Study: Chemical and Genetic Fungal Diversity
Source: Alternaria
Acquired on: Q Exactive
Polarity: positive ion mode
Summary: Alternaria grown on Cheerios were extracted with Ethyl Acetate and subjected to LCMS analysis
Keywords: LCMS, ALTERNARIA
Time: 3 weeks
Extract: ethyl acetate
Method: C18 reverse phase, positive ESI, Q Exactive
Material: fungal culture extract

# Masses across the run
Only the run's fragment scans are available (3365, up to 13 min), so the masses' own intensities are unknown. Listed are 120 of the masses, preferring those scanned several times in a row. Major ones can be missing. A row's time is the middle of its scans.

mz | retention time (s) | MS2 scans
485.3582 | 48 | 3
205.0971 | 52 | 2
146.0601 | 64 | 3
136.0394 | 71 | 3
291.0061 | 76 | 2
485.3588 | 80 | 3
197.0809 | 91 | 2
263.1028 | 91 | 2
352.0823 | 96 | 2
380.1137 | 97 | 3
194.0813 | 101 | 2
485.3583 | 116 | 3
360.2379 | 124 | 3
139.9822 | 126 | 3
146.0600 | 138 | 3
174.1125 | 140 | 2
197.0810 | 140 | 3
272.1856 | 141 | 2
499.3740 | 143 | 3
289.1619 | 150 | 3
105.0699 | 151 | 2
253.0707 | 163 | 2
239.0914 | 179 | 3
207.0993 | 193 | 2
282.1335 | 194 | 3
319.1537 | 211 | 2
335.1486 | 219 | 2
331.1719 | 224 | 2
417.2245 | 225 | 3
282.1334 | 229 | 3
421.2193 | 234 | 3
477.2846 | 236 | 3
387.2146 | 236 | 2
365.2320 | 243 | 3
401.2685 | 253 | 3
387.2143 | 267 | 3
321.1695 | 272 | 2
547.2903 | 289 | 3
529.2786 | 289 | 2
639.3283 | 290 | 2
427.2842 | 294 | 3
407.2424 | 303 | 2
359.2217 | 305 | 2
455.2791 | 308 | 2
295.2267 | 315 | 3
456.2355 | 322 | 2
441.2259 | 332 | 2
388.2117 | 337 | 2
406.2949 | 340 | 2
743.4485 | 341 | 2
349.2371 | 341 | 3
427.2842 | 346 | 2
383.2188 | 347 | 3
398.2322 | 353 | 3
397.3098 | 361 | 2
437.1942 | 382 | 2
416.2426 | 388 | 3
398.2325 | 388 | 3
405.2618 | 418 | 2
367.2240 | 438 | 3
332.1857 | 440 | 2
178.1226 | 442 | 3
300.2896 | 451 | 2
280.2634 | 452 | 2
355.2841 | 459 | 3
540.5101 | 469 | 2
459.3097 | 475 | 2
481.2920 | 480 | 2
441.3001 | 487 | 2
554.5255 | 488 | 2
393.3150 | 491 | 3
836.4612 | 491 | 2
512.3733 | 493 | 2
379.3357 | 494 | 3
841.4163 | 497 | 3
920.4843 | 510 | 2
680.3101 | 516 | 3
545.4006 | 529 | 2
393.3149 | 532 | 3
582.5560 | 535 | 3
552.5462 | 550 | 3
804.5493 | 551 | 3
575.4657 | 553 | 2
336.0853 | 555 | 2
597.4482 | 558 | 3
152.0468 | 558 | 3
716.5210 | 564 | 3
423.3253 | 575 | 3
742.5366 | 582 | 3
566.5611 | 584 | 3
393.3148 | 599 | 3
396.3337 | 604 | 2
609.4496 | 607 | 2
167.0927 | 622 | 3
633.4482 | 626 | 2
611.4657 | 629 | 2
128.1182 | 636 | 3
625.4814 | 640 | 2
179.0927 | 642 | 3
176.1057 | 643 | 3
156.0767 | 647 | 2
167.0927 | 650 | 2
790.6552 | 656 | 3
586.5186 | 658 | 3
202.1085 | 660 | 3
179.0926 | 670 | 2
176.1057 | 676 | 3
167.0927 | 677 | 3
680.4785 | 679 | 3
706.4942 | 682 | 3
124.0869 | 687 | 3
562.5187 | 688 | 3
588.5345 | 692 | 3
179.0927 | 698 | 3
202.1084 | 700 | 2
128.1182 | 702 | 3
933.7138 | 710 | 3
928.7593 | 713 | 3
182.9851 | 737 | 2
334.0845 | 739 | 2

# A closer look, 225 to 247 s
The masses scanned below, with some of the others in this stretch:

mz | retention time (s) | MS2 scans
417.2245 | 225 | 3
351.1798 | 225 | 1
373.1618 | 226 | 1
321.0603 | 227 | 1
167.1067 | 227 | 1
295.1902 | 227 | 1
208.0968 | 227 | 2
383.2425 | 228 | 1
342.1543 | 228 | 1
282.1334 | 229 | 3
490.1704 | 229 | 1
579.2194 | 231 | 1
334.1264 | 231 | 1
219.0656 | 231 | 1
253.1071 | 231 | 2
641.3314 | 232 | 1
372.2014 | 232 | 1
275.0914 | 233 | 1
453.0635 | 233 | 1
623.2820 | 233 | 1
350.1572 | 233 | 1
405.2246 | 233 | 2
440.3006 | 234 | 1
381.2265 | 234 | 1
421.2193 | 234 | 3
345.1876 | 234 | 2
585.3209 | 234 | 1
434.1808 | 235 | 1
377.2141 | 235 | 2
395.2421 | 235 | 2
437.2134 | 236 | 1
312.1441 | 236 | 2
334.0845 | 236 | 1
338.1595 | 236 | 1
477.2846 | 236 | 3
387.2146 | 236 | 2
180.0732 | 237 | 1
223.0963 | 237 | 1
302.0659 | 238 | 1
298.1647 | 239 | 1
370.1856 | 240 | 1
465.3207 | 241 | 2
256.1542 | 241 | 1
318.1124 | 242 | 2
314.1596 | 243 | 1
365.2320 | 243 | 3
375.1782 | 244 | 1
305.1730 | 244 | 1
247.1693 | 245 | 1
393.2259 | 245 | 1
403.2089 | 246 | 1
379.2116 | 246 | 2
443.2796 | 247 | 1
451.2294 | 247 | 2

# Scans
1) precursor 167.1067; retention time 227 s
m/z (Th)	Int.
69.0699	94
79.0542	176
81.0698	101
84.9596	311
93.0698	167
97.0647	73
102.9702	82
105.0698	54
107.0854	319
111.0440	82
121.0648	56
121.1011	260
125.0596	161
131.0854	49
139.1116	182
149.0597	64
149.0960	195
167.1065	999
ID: Mass differences fit H2O to 149.0960, CO to 139.1116, CH2O2 to 121.1011, C2H4O2 to 107.0854. Small ions: 149.0960 C10H13O+, 139.1116 C9H15O+, 125.0596 C7H9O2+, 121.1011 C9H13+, 121.0648 C8H9O+, 111.0440 C6H7O2+, 107.0854 C8H11+, 105.0698 C8H9+, 97.0647 C6H9O+, 93.0698 C7H9+, 81.0698 C6H9+, 79.0542 C6H7+, 69.0699 C5H9+.

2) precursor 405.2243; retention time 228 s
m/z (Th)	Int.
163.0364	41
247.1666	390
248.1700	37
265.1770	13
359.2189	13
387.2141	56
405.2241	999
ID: C21H34NaO6+; most likely C21H34O6 as [M+Na]+. No structure assigned. Likely class: Prenol lipids.
Chance of each structure for C21H34O6 [M+Na]+:
  BCA 6, CC(CCC(O)C(C)(C)O)C1=CCC(C)(O)C1CC1=C(O)C(O)CCC1=O, p=10%
  Bicycloalternarene B, CC(=CCCC(C)(O)C1CC2=C(CCC(O)C2=O)O1)CCC(O)C(C)(C)O, p=5%
  Bicycloalternarene A, CC(C)=CCCC(C)(O)C(O)CCC(C)(O)C1CC2=C(CCC(O)C2=O)O1, p=4%
  something else, p=81%
Fragment ions:
  163.0364 C7H8NaO3+
  247.1666 C14H24NaO2+
  387.2141 C21H32NaO5+ loss of H2O
  405.2241 C21H34NaO6+ (precursor)

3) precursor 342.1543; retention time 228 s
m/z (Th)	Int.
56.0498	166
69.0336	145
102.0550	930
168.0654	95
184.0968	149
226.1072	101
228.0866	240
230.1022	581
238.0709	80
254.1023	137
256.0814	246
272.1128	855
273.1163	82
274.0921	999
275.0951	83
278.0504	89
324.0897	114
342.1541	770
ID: Ion formula C16H24NO7+; adduct and structure open.
Fragment ions:
  56.0498 C3H6N+
  69.0336 C4H5O+
  102.0550 C4H8NO2+
  168.0654 C8H10NO3+
  184.0968 C9H14NO3+
  226.1072 C11H16NO4+
  228.0866 C10H14NO5+
  230.1022 C10H16NO5+
  238.0709 C11H12NO5+
  254.1023 C12H16NO5+ loss of C4H8O2
  256.0814 C11H14NO6+ loss of C5H10O
  272.1128 C12H18NO6+ loss of C4H6O
  274.0921 C11H16NO7+ loss of C5H8
  342.1541 C16H24NO7+ (precursor)

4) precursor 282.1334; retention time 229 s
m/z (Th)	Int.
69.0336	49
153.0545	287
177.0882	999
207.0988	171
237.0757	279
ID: Ion formula C14H20NO5+; adduct and structure open. This scan alone may not settle the call. Some main peaks are unassigned, so the spectrum may be mixed.

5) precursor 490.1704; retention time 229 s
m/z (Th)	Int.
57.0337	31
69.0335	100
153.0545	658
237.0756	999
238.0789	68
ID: Best ion formula, uncertain: C24H28NO10+. Another ion of the same compound would help confirm this.
Fragment ions:
  69.0335 C4H5O+
  153.0545 C8H9O3+
  237.0756 C12H13O5+

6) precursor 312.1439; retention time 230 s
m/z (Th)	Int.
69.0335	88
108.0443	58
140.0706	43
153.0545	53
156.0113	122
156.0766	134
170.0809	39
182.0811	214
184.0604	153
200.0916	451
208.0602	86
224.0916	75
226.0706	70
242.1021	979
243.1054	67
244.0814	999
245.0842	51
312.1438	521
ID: Ion formula C15H22NO6+; adduct and structure open.
Fragment ions:
  69.0335 C4H5O+
  108.0443 C6H6NO+
  140.0706 C7H10NO2+
  153.0545 C8H9O3+
  182.0811 C9H12NO3+
  184.0604 C8H10NO4+
  200.0916 C9H14NO4+
  208.0602 C10H10NO4+
  224.0916 C11H14NO4+ loss of C4H8O2
  226.0706 C10H12NO5+ loss of C5H10O
  242.1021 C11H16NO5+ loss of C4H6O
  244.0814 C10H14NO6+ loss of C5H8
  312.1438 C15H22NO6+ (precursor)

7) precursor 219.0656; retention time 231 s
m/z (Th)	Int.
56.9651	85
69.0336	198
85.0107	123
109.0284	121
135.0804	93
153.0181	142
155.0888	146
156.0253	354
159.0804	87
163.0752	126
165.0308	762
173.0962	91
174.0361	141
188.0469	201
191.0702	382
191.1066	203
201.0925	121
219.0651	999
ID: Best ion formula, uncertain: C12H11O4+. This scan alone may not settle the call.

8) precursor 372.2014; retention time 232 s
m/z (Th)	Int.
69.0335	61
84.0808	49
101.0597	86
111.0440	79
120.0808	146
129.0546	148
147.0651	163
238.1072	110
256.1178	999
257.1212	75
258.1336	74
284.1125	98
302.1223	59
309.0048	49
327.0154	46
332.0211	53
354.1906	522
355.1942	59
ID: Ion formula C18H30NO7+; adduct and structure open. This scan alone may not settle the call.
Fragment ions:
  69.0335 C4H5O+
  101.0597 C5H9O2+
  111.0440 C6H7O2+
  129.0546 C6H9O3+
  147.0651 C6H11O4+
  238.1072 C12H16NO4+
  256.1178 C12H18NO5+
  258.1336 C12H20NO5+
  284.1125 C13H18NO6+ loss of C5H12O
  354.1906 C18H28NO6+ loss of H2O

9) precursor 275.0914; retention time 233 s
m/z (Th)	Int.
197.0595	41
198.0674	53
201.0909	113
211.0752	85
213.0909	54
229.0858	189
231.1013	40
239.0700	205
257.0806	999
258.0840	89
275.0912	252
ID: C15H15O5+; most likely C15H14O5 as [M+H]+. No structure assigned. Likely class: Benzopyrans.
Chance of each structure:
  Altenuene, COc1cc(O)c2c(c1)C1=CC(O)C(O)CC1(C)OC2=O as [M+H-H2O]+, p=6%
  (R)Semivioxanthin, COc1cc(O)c2c(O)c3c(cc2c1)CC(C)OC3=O as [M+H]+, p=5%
  COc1cc(O)c2c(c1)C1=CC(=O)CCC1(C)OC2=O as [M+H]+ (in silico), p=3%
  something else, p=86%
Fragment ions:
  197.0595 C13H9O2+ loss of C2H6O3
  201.0909 C13H13O2+ loss of C2H2O3
  211.0752 C14H11O2+ loss of CH2O2 + H2O
  213.0909 C14H13O2+ loss of CH2O3
  229.0858 C14H13O3+ loss of CH2O2
  239.0700 C15H11O3+ loss of 2 H2O
  257.0806 C15H13O4+ loss of H2O
  275.0912 C15H15O5+ (precursor)

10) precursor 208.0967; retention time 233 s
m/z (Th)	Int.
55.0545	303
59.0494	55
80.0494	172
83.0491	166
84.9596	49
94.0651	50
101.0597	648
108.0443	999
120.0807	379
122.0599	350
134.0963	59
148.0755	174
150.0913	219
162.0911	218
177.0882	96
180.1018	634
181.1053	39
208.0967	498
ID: Ion formula C11H14NO3+; adduct and structure open.
Chance of each structure:
  5-[2-formyl-5-(hydroxymethyl)pyrrol-1-yl]pentanoic acid, O=Cc1ccc(CO)n1CCCCC(=O)O as [M+H-H2O]+ (in silico), p=6%
  CC(C)C1C(=O)OCc2ccc(C=O)n21 as [M+H]+, p=6%
  CC(CC(=O)O)Cn1c(C=O)ccc1CO as [M+H-H2O]+ (in silico), p=3%
  something else, p=85%
Fragment ions:
  55.0545 C4H7+
  59.0494 C3H7O+
  80.0494 C5H6N+
  83.0491 C5H7O+
  94.0651 C6H8N+
  101.0597 C5H9O2+
  108.0443 C6H6NO+
  120.0807 C8H10N+ loss of C3H4O3
  122.0599 C7H8NO+ loss of C4H6O2
  134.0963 C9H12N+ loss of C2H2O3
  148.0755 C9H10NO+ loss of C2H4O2
  150.0913 C9H12NO+ loss of C2H2O2
  162.0911 C10H12NO+ loss of CH2O2
  180.1018 C10H14NO2+ loss of CO
  208.0967 C11H14NO3+ (precursor)

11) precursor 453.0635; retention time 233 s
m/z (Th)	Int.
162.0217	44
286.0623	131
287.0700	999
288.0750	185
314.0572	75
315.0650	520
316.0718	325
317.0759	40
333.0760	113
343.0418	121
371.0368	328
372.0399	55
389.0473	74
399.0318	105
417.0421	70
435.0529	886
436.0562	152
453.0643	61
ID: C23H17O8S+; most likely C23H16O8S as [M+H]+. No structure assigned.
Fragment ions:
  286.0623 C19H10O3+•
  287.0700 C19H11O3+
  315.0650 C20H11O4+
  333.0760 C20H13O5+
  343.0418 C21H11O3S+
  389.0473 C22H13O5S+ loss of CH2O2 + H2O
  417.0421 C23H13O6S+ loss of 2 H2O
  435.0529 C23H15O7S+ loss of H2O
  453.0643 C23H17O8S+ (precursor)

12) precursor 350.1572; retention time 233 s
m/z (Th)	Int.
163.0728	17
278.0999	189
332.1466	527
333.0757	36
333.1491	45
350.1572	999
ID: C16H25NNaO6+; most likely C16H25NO6 as [M+Na]+. No structure assigned.
Fragment ions:
  278.0999 C12H17NNaO5+ loss of C4H8O
  332.1466 C16H23NNaO5+ loss of H2O
  350.1572 C16H25NNaO6+ (precursor)

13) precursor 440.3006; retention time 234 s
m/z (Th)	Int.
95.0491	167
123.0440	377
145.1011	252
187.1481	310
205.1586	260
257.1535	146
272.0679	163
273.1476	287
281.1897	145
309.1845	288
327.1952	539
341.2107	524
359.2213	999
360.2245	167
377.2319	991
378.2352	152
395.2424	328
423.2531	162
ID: C24H42NO6+; most likely C24H38O6 as [M+NH4]+. No structure assigned. Likely class: Prenol lipids.
Fragment ions:
  95.0491 C6H7O+
  123.0440 C7H7O2+
  145.1011 C11H13+
  187.1481 C14H19+
  205.1586 C14H21O+
  309.1845 C21H25O2+
  327.1952 C21H27O3+
  341.2107 C22H29O3+
  359.2213 C22H31O4+
  377.2319 C22H33O5+
  395.2424 C22H35O6+ loss of C2H7N

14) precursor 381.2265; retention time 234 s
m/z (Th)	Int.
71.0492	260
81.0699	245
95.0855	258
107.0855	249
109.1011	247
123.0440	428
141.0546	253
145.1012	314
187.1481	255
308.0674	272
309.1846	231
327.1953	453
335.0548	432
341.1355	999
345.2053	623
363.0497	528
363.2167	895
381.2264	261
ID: Reads as metal adduct ion.

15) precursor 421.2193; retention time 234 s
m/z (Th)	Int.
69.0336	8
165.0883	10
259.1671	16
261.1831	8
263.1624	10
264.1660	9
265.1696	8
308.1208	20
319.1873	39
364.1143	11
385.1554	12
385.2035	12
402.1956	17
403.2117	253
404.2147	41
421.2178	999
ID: Ion formula C21H34NaO7+; adduct and structure open. This scan alone may not settle the call.

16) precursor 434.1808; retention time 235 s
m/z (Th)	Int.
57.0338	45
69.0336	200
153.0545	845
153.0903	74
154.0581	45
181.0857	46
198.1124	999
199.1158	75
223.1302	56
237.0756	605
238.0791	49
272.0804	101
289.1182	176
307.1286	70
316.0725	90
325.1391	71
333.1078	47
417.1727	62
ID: Best ion formula, uncertain: C22H28NO8+.
Fragment ions:
  57.0338 C3H5O+
  69.0336 C4H5O+
  153.0545 C8H9O3+
  153.0903 C9H13O2+
  181.0857 C10H13O3+
  198.1124 C10H16NO3+
  237.0756 C12H13O5+

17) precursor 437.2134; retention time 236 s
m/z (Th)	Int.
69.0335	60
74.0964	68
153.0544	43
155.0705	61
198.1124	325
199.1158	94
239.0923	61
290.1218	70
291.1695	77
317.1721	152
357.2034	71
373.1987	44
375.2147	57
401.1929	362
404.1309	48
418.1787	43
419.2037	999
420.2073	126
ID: Mass differences fit H2O to 419.2037, 2 H2O to 401.1929. Small ions: 155.0705 C8H11O3+, 74.0964 C4H12N+, 69.0335 C4H5O+.

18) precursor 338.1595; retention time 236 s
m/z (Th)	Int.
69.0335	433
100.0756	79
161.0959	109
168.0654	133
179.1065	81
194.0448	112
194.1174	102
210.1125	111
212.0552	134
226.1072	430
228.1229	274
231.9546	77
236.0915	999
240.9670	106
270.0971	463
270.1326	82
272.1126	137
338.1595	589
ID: C17H24NO6+; most likely C17H23NO6 as [M+H]+. No structure assigned.
Fragment ions:
  69.0335 C4H5O+
  100.0756 C5H10NO+
  161.0959 C11H13O+
  168.0654 C8H10NO3+
  179.1065 C11H15O2+
  194.0448 C9H8NO4+
  194.1174 C11H16NO2+
  210.1125 C11H16NO3+
  212.0552 C9H10NO5+
  226.1072 C11H16NO4+
  228.1229 C11H18NO4+
  236.0915 C12H14NO4+
  270.0971 C12H16NO6+ loss of C5H8
  270.1326 C13H20NO5+ loss of C4H4O
  272.1126 C12H18NO6+ loss of C5H6
  338.1595 C17H24NO6+ (precursor)

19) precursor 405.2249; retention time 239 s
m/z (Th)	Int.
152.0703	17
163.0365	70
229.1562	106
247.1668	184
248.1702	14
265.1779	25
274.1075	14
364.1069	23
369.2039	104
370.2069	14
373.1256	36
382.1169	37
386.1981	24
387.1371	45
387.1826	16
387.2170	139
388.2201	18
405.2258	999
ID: C21H34NaO6+; most likely C21H34O6 as [M+Na]+. No structure assigned.
Fragment ions:
  163.0365 C7H8NaO3+
  229.1562 C14H22NaO+
  247.1668 C14H24NaO2+
  265.1779 C14H26NaO3+
  405.2258 C21H34NaO6+ (precursor)

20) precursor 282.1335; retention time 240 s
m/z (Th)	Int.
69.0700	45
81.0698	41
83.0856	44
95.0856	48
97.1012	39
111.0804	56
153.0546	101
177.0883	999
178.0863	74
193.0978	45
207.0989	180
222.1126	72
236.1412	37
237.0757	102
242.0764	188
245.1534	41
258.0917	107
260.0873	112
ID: Best ion formula, uncertain: C14H20NO5+. Some main peaks are unassigned, so the spectrum may be mixed.

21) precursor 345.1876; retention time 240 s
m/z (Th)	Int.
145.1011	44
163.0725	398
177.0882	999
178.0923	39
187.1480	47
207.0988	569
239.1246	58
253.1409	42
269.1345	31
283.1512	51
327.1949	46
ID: Best ion formula, uncertain: C13H25N6O5+. Another ion of the same compound would help confirm this.
Fragment ions:
  163.0725 C6H7N6+
  177.0882 C7H9N6+
  239.1246 C9H15N6O2+
  253.1409 C10H17N6O2+ loss of C3H8O3
  283.1512 C11H19N6O3+ loss of C2H6O2

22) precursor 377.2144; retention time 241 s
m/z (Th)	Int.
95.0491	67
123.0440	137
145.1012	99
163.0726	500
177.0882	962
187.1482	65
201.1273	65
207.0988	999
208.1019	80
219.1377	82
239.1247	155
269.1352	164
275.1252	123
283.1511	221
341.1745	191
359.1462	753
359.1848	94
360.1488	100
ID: Likely COCN(CO)c1nc(N(COC)COC)nc(N(COC)COC)n1 (C14H28N6O6, [M+H]+). Likely class: Organonitrogen compounds.
Chance of each structure for C14H28N6O6 [M+H]+:
  COCN(CO)c1nc(N(COC)COC)nc(N(COC)COC)n1, p=87%
  something else, p=13%
Fragment ions:
  95.0491 C6H7O+
  123.0440 C7H7O2+
  163.0726 C6H7N6+
  177.0882 C7H9N6+
  207.0988 C8H11N6O+
  275.1252 C12H15N6O2+
  283.1511 C11H19N6O3+

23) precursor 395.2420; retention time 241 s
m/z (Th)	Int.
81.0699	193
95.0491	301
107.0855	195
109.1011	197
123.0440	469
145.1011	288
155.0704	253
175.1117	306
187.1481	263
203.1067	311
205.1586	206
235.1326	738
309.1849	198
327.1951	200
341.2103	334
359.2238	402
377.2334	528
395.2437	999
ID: Best ion formula, uncertain: C22H35O6+.
Fragment ions:
  81.0699 C6H9+
  95.0491 C6H7O+
  107.0855 C8H11+
  109.1011 C8H13+
  123.0440 C7H7O2+
  145.1011 C11H13+
  155.0704 C8H11O3+
  175.1117 C12H15O+
  187.1481 C14H19+
  203.1067 C13H15O2+
  205.1586 C14H21O+
  235.1326 C14H19O3+
  309.1849 C21H25O2+
  327.1951 C21H27O3+
  341.2103 C22H29O3+ loss of 3 H2O
  395.2437 C22H35O6+ (precursor)

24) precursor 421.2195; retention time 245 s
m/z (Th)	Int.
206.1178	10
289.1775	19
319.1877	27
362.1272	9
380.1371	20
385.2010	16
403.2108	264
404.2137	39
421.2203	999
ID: C21H34NaO7+; most likely C21H34O7 as [M+Na]+. No structure assigned.

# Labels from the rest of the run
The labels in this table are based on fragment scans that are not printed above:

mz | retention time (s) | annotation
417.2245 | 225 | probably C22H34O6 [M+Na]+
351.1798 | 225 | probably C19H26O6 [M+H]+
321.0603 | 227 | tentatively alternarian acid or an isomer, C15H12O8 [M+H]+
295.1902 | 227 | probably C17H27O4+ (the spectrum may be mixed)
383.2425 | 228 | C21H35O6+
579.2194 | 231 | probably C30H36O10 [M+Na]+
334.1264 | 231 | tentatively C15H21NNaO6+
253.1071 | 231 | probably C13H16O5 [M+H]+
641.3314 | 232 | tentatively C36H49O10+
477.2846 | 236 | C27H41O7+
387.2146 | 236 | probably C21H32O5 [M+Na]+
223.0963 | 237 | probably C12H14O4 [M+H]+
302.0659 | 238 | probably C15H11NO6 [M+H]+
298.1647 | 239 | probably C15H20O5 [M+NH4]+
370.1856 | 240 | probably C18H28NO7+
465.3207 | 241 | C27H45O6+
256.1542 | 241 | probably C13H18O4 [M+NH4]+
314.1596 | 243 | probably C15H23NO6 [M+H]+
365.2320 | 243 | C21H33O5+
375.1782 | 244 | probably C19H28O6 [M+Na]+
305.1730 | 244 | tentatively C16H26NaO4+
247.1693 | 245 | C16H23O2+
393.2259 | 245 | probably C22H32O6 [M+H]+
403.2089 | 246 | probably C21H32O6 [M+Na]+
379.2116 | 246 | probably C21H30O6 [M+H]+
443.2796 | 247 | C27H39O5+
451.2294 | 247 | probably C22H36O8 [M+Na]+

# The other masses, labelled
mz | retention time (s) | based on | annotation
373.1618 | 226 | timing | probably [M+Na]+ of the molecule that gives 351.1798 (C19H26O6)
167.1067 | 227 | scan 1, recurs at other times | unknown (perhaps background, or a peak's tail)
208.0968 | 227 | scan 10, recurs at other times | C11H14NO3+ (perhaps background, or a peak's tail)
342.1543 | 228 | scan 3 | C16H24NO7+
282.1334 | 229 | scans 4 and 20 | probably C14H20NO5+ (the spectrum may be mixed)
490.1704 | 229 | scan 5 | tentatively C24H28NO10+
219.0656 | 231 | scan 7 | tentatively C12H11O4+
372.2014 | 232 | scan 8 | probably C18H30NO7+
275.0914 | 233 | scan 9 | probably C15H14O5 [M+H]+
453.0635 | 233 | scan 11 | probably C23H16O8S [M+H]+
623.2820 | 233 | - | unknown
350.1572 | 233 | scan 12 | probably C16H25NO6 [M+Na]+
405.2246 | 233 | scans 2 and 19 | probably C21H34O6 [M+Na]+
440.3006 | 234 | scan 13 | probably C24H38O6 [M+NH4]+
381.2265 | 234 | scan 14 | probably a metal adduct ion
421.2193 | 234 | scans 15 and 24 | probably C21H34O7 [M+Na]+
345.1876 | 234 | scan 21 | tentatively C13H25N6O5+
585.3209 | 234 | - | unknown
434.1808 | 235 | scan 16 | tentatively C22H28NO8+
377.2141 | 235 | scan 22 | likely COCN(CO)c1nc(N(COC)COC)nc(N(COC)COC)n1, C14H28N6O6 [M+H]+, usually a lab contaminant
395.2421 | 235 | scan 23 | tentatively C22H35O6+
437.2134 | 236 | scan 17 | unknown
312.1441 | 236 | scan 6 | C15H22NO6+
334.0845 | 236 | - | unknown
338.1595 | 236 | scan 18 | probably C17H23NO6 [M+H]+
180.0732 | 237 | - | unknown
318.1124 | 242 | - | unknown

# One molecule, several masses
- At 225 s, 2 masses probably come from one molecule, C19H26O6: 351.1798 [M+H]+ and 373.1618 [M+Na]+.